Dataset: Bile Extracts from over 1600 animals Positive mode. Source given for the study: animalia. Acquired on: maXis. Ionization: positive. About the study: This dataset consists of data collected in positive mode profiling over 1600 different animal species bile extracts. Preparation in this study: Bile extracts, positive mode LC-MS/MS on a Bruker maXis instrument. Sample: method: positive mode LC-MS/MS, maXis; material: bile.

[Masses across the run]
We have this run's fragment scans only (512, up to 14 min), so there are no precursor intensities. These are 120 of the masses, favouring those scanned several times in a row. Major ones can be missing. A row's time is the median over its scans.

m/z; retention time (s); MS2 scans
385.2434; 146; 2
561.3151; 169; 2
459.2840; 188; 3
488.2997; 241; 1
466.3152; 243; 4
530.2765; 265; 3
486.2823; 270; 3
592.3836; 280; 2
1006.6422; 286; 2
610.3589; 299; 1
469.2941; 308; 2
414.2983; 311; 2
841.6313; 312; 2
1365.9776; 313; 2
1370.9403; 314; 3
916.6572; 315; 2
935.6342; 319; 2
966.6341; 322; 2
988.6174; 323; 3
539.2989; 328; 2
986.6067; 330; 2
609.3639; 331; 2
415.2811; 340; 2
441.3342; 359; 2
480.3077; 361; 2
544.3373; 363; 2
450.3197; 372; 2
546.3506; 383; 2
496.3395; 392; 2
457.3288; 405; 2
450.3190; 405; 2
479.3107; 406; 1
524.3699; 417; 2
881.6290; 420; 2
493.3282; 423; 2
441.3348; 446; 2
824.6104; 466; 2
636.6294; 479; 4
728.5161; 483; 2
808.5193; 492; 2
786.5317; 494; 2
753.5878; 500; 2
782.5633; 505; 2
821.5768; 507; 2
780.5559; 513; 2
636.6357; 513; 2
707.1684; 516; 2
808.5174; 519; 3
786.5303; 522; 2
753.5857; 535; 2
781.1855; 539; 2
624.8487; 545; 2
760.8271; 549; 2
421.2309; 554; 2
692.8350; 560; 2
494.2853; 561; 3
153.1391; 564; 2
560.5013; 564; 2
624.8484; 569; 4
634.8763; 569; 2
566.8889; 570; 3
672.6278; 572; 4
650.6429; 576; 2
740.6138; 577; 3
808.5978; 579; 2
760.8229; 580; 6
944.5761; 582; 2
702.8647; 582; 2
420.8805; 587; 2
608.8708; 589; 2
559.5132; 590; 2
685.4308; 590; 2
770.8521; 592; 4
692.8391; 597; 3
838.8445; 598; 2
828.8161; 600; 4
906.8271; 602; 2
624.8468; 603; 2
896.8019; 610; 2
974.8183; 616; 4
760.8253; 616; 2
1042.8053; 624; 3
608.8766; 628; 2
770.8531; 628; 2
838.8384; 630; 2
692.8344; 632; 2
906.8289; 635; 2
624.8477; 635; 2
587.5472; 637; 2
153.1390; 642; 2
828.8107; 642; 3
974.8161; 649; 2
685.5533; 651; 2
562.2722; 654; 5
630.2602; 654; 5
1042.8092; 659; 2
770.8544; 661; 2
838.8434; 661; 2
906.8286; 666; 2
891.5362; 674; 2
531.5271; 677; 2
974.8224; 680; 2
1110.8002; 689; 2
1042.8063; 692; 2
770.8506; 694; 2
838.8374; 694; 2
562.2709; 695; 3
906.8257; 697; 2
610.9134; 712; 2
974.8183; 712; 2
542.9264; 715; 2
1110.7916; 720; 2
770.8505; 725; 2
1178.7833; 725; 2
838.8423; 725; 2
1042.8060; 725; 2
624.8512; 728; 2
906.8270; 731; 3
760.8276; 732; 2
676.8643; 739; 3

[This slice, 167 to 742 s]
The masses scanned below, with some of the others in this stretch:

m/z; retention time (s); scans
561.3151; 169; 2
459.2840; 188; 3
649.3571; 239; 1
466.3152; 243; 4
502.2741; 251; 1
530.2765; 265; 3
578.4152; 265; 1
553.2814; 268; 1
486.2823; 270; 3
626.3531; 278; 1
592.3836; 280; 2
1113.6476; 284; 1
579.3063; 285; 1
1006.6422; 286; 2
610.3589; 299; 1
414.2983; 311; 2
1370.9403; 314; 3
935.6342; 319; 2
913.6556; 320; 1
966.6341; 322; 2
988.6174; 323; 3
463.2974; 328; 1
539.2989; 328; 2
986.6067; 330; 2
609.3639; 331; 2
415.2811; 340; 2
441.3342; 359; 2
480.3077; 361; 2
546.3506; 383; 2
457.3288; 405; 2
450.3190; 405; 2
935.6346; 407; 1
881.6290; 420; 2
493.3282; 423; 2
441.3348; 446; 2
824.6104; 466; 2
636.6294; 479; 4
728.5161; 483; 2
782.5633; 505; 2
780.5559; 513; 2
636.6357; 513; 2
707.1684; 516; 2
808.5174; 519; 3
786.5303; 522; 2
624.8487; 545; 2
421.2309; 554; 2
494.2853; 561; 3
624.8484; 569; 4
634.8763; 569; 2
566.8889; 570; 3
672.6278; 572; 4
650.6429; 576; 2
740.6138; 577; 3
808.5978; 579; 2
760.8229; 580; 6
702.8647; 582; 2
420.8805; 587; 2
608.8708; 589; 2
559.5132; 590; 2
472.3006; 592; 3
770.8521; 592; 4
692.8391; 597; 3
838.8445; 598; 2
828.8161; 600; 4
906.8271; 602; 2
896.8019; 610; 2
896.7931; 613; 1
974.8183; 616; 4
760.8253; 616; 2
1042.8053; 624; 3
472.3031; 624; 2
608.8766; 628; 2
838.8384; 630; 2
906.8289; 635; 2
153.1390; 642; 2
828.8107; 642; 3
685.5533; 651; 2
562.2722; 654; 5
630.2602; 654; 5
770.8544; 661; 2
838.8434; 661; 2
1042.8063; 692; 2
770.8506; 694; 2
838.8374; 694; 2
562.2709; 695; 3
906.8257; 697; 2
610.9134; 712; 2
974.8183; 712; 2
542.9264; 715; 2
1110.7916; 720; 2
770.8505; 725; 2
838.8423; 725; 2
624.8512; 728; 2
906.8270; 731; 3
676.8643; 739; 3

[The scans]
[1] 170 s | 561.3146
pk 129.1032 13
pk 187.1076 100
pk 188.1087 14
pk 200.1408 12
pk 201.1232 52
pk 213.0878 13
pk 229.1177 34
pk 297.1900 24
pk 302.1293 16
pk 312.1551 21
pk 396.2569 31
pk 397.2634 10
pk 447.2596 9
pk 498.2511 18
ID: Tentative composition C30H45N2O8+. Confidence 0.56.
Structure candidates for C30H44N2O8 [M+H]+, most likely first:
- CCOC(=O)CCOc1ccccc1C1CCC(OCC2N(C(=O)OC(C)(C)C)CCC23COCC(=O)N3)CC1 (0.08)
- COC(=O)C(C)COc1ccccc1C1CCC(OCC2N(C(=O)OC(C)(C)C)CCC23COCC(=O)N3)CC1 (0.06)
- other (0.86)
Peaks:
- 498.2511 = C28H36NO7+
- 397.2634 = C28H33N2+
- 312.1551 = C16H24O6+•
- 302.1293 = C21H18O2+•
- 297.1900 = C13H29O7+
- 229.1177 = C10H17N2O4+
- 213.0878 = C9H13N2O4+
- 201.1232 = C9H17N2O3+
- 187.1076 = C8H15N2O3+
- 129.1032 = C6H13N2O+

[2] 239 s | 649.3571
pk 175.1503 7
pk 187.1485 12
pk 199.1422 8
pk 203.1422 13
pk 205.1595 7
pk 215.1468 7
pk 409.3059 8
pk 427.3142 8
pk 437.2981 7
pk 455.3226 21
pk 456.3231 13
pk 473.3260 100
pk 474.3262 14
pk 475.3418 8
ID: Tentative composition C35H53O11+. Confidence 0.80.
Peaks:
- 475.3418 = C29H47O5+ loss of C6H6O6
- 473.3260 = C29H45O5+ loss of C6H8O6
- 456.3231 = C29H44O4+•
- 205.1595 = C14H21O+
- 203.1422 = C14H19O+
- 187.1485 = C14H19+

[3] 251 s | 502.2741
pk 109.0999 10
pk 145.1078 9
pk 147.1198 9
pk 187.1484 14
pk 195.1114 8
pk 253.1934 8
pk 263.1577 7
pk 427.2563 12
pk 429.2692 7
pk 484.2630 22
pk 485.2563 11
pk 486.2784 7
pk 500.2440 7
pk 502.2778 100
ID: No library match. No confident formula. Mass differences fit H2O to 484.2630. By mass alone: 145.1078 C5H13N4O+.

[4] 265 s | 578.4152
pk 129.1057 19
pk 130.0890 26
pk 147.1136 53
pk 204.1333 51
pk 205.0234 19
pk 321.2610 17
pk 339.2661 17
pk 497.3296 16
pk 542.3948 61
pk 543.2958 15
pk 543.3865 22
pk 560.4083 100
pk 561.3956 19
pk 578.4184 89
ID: Tentatively CC(CCC(=O)NCC(=O)NC(CCCCN)C(=O)O)C1CCC2C3CCC4CC(O)CCC4(C)C3CC(O)C12C or a related isomer (C32H55N3O6, [M+H]+). Confidence 0.50.
Structure candidates for C32H55N3O6 [M+H]+, most likely first:
- CC(CCC(=O)NCC(=O)NC(CCCCN)C(=O)O)C1CCC2C3CCC4CC(O)CCC4(C)C3CC(O)C12C (0.40)
- CC(CCC(=O)NC(CCCCN)C(=O)NCC(=O)O)C1CCC2C3CCC4CC(O)CCC4(C)C3CC(O)C12C (in silico) (0.06)
- other (0.54)
Peaks:
- 578.4184 = C32H56N3O6+ (precursor)
- 560.4083 = C32H54N3O5+ loss of H2O
- 542.3948 = C32H52N3O4+ loss of 2 H2O
- 205.0234 = C9H5N2O4+
- 204.1333 = C8H18N3O3+
- 147.1136 = C6H15N2O2+

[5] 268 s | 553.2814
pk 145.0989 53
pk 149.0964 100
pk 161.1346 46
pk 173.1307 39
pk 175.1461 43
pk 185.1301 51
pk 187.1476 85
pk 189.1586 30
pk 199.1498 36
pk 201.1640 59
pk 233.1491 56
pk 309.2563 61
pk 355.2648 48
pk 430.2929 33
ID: Tentative composition C29H45O8S+.

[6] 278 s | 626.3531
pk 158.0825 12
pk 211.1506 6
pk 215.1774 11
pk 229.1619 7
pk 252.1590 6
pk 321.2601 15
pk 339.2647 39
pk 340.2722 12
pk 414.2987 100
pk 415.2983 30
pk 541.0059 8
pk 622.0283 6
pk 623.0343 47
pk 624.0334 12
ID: The ion is C32H52NO11+. A better scan would help confirm this.

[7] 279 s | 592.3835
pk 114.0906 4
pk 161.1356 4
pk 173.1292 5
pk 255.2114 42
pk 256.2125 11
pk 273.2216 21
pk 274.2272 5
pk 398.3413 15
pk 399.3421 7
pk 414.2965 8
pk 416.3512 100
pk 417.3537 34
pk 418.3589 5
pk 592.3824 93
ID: C33H54NO8+; most likely C33H53NO8 as [M+H]+. No structure assigned. Confidence 0.82.
Structure candidates for C33H53NO8 [M+H]+, most likely first:
- CC1CCC2(NC1)OC1CC3C4CCC5CC(OC6OC(C(=O)O)C(O)C(O)C6O)CCC5(C)C4CCC3(C)C1C2C (in silico) (0.14)
- other (0.86)
Peaks:
- 592.3824 = C33H54NO8+ (precursor)
- 416.3512 = C27H46NO2+ loss of C6H8O6
- 398.3413 = C27H44NO+ loss of C6H10O7
- 273.2216 = C19H29O+
- 255.2114 = C19H27+

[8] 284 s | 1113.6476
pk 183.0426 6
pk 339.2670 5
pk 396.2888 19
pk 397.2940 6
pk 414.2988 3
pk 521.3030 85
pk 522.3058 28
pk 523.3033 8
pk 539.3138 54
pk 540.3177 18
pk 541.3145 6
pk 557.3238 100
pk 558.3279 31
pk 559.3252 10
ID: Tentative composition C56H97N4O14S2+. Another ion of the same compound would help confirm this. Some main peaks are unassigned, so the spectrum may be mixed.

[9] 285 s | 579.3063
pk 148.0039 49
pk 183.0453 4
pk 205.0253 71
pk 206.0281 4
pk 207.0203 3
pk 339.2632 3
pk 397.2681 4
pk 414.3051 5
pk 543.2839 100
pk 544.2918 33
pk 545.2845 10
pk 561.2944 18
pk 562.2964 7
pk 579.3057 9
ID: C28H48N2O7S, [M+Na]+, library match (level 2). SMILES CC(CCC(=O)NCC(=O)NCCS(=O)(=O)O)C1CCC2C3CCC4CC(O)CCC4(C)C3CC(O)C12C.
Peaks:
- 579.3057 = C28H48N2NaO7S+ (precursor)
- 561.2944 = C28H46N2NaO6S+ loss of H2O
- 183.0453 = C7H12NaO2S+

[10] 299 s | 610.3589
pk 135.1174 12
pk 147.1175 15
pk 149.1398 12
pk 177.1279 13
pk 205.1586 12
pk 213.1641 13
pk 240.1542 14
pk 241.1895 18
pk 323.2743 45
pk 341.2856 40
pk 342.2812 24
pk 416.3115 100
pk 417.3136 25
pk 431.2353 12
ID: Tentative composition C32H52NO10+. Confidence 0.56.
Peaks:
- 342.2812 = C23H36NO+
- 341.2856 = C24H37O+
- 323.2743 = C24H35+
- 213.1641 = C16H21+
- 205.1586 = C14H21O+
- 177.1279 = C12H17O+
- 147.1175 = C11H15+
- 135.1174 = C10H15+

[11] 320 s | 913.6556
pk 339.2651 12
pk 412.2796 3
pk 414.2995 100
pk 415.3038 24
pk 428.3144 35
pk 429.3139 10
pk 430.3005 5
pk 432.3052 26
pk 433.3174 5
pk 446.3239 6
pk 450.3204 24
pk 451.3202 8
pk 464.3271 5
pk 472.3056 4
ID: Tentative composition C58H89O8+. Another ion of the same compound would help confirm this. Confidence 0.62.
Peaks:
- 451.3202 = C30H43O3+
- 433.3174 = C23H45O7+
- 429.3139 = C31H41O+

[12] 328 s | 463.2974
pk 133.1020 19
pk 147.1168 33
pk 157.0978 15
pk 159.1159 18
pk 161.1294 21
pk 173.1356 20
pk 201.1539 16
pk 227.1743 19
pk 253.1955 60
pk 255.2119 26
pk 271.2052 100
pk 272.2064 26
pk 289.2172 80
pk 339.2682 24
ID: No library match. Ranked ion formulas (unconfirmed): C26H43N2O3S+ 0.31. By mass alone: 147.1168 C11H15+, 133.1020 C10H13+.

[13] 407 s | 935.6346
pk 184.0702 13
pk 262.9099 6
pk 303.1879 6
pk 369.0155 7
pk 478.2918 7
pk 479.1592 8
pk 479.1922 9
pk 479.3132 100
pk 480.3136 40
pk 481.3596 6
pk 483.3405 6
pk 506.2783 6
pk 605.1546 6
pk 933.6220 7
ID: Tentative composition C58H88NaO8+. Another ion of the same compound would help confirm this. Confidence 0.68.

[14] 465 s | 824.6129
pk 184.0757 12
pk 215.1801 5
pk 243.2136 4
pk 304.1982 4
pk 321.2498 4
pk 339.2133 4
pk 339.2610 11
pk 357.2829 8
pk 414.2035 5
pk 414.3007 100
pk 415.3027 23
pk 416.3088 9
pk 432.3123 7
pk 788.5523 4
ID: Tentative composition C47H87NO8P+.
Peaks:
- 432.3123 = C26H42NO4+
- 414.3007 = C26H40NO3+
- 414.2035 = C20H33NO6P+
- 215.1801 = C16H23+
- 184.0757 = C12H10NO+

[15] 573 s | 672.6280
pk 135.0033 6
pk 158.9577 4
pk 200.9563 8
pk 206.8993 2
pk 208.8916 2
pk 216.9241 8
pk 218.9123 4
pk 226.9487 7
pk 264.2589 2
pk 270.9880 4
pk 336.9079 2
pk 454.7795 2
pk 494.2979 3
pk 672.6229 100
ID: Reads as inorganic or metal-containing ion. A better scan would help confirm this. Confidence 0.77.

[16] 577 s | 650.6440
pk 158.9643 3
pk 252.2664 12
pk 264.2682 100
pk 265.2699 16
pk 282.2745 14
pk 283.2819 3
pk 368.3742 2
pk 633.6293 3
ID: A weak lead: Cer 42:1;O2, C42H83NO3, [M+H]+. A better scan would help confirm this. Confidence 0.67.
Peaks:
- 264.2682 = C18H34N+

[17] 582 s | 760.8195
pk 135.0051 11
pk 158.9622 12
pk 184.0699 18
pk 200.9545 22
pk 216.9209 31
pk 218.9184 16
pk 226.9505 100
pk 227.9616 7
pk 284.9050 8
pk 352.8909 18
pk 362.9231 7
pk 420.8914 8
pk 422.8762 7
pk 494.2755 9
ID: Reads as salt cluster ion (C10H10O20ClNa12+). Confidence 0.53.

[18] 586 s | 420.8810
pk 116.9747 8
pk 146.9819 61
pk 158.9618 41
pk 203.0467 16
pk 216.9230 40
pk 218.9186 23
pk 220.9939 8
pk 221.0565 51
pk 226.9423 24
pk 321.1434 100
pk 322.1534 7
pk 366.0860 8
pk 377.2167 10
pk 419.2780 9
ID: Reads as inorganic or metal-containing ion. A better scan would help confirm this. Confidence 0.78.

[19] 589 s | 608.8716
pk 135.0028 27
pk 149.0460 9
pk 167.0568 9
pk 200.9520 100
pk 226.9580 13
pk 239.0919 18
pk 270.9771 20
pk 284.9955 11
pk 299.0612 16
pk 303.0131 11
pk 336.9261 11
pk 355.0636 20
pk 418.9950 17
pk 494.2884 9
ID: Reads as inorganic or metal-containing ion. A better scan would help confirm this. Confidence 0.66.

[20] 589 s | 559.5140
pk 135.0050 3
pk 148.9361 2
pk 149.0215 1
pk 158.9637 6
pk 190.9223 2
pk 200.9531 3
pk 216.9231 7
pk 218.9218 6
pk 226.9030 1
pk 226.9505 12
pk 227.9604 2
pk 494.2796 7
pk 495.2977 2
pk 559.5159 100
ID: Reads as inorganic or metal-containing ion. A better scan would help confirm this. Confidence 0.75.

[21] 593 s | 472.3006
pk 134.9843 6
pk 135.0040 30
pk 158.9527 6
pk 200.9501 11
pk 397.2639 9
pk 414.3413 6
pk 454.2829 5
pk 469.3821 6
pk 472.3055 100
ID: The ion is C26H43NNaO5+. A better scan would help confirm this.

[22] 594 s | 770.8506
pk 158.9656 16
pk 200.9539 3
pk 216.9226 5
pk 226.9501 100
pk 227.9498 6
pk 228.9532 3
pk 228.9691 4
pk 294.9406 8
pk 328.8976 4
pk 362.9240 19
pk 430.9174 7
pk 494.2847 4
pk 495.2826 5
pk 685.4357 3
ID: Reads as salt cluster ion. A better scan would help confirm this. Confidence 0.88.

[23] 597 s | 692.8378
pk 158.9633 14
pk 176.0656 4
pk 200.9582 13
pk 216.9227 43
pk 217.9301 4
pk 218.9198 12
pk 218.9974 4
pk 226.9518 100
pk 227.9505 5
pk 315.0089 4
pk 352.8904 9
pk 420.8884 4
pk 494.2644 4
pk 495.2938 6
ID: Reads as inorganic or metal-containing ion. Confidence 0.80.

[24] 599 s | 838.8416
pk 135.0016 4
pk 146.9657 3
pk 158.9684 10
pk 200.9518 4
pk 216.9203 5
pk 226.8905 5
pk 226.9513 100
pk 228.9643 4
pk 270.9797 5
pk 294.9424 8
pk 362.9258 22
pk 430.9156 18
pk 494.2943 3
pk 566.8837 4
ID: Reads as salt cluster ion. Confidence 0.89.

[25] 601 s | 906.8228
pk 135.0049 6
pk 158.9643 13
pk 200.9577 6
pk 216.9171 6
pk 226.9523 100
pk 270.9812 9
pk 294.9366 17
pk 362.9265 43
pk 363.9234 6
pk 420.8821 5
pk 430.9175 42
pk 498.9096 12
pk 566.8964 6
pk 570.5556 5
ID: Reads as salt cluster ion. Confidence 0.90.

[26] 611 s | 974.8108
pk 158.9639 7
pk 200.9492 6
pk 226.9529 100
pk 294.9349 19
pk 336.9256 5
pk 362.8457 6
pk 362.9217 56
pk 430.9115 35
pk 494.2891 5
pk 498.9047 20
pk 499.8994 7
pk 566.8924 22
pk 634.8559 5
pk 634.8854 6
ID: Reads as salt cluster ion. Confidence 0.65.

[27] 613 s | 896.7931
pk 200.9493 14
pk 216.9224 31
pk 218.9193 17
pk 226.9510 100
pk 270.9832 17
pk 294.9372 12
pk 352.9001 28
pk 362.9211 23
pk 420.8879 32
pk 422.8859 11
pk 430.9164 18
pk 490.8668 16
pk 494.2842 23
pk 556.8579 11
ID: Reads as salt cluster ion (C12H12O24ClNa14+). Confidence 0.59.

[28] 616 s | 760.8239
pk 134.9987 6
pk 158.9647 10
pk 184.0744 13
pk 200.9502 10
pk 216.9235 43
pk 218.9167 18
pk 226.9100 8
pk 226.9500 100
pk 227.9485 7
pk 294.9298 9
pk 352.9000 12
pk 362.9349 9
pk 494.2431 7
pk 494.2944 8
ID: Reads as salt cluster ion (C10H10O20ClNa12+). Confidence 0.53.

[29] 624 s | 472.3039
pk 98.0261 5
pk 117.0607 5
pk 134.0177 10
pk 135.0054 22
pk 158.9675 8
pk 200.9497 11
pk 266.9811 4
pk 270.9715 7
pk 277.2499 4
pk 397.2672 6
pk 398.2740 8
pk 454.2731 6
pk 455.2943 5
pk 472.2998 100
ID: The ion is C26H43NNaO5+. A better scan would help confirm this.

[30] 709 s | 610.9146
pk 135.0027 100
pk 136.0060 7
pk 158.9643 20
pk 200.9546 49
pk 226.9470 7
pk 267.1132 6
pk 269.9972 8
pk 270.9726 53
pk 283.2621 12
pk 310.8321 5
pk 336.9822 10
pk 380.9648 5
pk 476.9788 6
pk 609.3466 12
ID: Reads as inorganic or metal-containing ion. A better scan would help confirm this. Confidence 0.78.

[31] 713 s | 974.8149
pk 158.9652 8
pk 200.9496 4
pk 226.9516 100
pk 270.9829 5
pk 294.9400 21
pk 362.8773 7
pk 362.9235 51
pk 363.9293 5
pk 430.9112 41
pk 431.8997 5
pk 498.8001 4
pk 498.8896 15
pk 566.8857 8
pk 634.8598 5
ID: Reads as salt cluster ion. Confidence 0.65.

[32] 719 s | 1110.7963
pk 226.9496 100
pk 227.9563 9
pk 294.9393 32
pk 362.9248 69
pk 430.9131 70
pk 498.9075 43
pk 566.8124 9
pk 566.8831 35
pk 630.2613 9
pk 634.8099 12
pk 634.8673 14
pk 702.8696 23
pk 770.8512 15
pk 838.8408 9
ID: Reads as salt cluster ion (C16H12O28F6Na15+). Confidence 0.65.

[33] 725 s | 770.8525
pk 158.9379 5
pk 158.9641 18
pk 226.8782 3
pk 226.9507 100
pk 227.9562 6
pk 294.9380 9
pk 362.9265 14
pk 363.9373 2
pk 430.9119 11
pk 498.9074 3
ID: Reads as salt cluster ion. A better scan would help confirm this. Confidence 0.87.

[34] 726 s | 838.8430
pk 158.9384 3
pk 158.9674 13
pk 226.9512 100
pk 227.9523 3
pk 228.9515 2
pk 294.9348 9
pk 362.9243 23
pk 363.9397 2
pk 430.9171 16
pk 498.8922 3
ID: Reads as salt cluster ion. Confidence 0.89.

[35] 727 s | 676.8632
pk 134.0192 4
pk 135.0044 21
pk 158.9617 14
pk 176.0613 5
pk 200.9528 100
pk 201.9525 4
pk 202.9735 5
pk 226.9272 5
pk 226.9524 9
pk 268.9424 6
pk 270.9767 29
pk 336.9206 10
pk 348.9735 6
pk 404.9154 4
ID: Reads as inorganic or metal-containing ion. Confidence 0.80.

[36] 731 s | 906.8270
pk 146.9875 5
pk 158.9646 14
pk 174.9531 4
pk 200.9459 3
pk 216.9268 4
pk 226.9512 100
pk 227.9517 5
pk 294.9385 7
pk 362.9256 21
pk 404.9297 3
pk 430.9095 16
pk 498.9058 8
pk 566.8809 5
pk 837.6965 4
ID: Reads as salt cluster ion. Confidence 0.90.

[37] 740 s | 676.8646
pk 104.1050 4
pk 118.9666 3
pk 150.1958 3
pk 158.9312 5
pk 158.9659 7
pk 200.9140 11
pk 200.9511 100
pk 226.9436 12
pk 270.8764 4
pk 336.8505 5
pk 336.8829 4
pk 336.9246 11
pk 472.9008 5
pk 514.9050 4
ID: Reads as inorganic or metal-containing ion. A better scan would help confirm this. Confidence 0.78.

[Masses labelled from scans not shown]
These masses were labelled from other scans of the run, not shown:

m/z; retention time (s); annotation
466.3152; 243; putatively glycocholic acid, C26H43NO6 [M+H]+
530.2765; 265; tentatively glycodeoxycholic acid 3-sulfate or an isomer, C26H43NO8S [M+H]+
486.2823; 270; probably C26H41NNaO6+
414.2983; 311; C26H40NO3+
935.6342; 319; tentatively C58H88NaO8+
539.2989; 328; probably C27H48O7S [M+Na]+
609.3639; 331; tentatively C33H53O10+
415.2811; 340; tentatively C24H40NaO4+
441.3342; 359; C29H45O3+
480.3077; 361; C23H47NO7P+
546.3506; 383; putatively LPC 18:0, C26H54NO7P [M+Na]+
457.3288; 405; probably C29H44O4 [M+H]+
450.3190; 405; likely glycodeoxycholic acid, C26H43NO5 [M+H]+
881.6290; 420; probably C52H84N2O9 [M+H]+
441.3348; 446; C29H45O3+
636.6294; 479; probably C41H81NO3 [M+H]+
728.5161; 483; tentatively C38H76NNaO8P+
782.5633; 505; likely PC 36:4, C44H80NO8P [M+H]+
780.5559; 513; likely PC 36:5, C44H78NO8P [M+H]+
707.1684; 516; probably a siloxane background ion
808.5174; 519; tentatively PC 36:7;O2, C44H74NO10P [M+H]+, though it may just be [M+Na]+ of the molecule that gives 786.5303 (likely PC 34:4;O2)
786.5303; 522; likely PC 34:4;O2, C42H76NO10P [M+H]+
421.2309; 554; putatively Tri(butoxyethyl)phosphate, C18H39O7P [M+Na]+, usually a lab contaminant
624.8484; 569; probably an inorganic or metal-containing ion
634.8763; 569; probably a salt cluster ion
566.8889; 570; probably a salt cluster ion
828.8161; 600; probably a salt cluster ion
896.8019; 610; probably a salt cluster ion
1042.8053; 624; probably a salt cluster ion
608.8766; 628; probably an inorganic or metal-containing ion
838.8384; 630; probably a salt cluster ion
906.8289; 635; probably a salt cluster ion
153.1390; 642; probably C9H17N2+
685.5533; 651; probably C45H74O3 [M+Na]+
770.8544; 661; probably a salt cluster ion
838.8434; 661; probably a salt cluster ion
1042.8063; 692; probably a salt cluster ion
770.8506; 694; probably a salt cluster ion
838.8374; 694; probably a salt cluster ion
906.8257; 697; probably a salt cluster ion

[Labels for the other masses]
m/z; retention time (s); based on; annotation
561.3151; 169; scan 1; tentatively C30H45N2O8+
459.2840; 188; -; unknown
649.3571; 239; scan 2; tentatively C35H53O11+
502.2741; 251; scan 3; unknown
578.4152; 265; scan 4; tentatively CC(CCC(=O)NCC(=O)NC(CCCCN)C(=O)O)C1CCC2C3CCC4CC(O)CCC4(C)C3CC(O)C12C or an isomer, C32H55N3O6 [M+H]+
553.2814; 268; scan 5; tentatively C29H45O8S+
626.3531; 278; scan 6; probably C32H52NO11+
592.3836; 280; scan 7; probably C33H53NO8 [M+H]+
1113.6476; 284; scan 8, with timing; probably [2M+H]+ of the molecule that gives 579.3063 (C28H48N2O7S)
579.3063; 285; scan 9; putatively CC(CCC(=O)NCC(=O)NCCS(=O)(=O)O)C1CCC2C3CCC4CC(O)CCC4(C)C3CC(O)C12C, C28H48N2O7S [M+Na]+
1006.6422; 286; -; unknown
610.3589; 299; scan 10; tentatively C32H52NO10+
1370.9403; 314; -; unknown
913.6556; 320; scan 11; tentatively C58H89O8+
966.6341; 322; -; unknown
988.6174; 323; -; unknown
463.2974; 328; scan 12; unknown
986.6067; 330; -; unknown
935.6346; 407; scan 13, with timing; probably [2M+Na]+ of the molecule that gives 457.3288 (C29H44O4)
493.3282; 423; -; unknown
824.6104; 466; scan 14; tentatively C47H87NO8P+
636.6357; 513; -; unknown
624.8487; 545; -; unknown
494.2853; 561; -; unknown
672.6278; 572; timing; probably [M+Na]+ of the molecule that gives 650.6429 (tentatively Cer 42:1;O2)
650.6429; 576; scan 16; tentatively Cer 42:1;O2, C42H83NO3 [M+H]+
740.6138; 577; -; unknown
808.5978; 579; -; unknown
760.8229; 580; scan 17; probably a salt cluster ion
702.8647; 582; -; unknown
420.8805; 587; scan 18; probably an inorganic or metal-containing ion
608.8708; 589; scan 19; probably an inorganic or metal-containing ion
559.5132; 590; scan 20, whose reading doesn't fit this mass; unknown
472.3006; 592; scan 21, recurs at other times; probably C26H43NNaO5+ (perhaps background, or a peak's tail)
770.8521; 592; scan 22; probably a salt cluster ion
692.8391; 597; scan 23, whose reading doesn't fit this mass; unknown
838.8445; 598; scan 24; probably a salt cluster ion
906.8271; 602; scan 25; probably a salt cluster ion
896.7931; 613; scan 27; probably a salt cluster ion
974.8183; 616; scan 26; probably a salt cluster ion
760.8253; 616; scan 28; probably a salt cluster ion
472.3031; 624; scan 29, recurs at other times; probably C26H43NNaO5+ (perhaps background, or a peak's tail)
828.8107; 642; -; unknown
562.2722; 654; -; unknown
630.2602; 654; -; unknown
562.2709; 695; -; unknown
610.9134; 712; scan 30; probably an inorganic or metal-containing ion
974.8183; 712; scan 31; probably a salt cluster ion
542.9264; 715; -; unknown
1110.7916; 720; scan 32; probably a salt cluster ion
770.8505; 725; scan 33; probably a salt cluster ion
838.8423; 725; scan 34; probably a salt cluster ion
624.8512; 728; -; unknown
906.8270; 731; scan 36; probably a salt cluster ion
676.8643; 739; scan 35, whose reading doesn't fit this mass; unknown

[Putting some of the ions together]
- At 285 s, 2 masses probably come from one molecule, putatively CC(CCC(=O)NCC(=O)NCCS(=O)(=O)O)C1CCC2C3CCC4CC(O)CCC4(C)C3CC(O)C12C (C28H48N2O7S): 579.3063 [M+Na]+ and 1113.6476 [2M+H]+.
- At 405 s, 2 masses probably come from one molecule, C29H44O4: 457.3288 [M+H]+ and 935.6346 [2M+Na]+.
- At 576 s, 2 masses probably come from one molecule, tentatively Cer 42:1;O2 (C42H83NO3): 650.6429 [M+H]+ and 672.6278 [M+Na]+.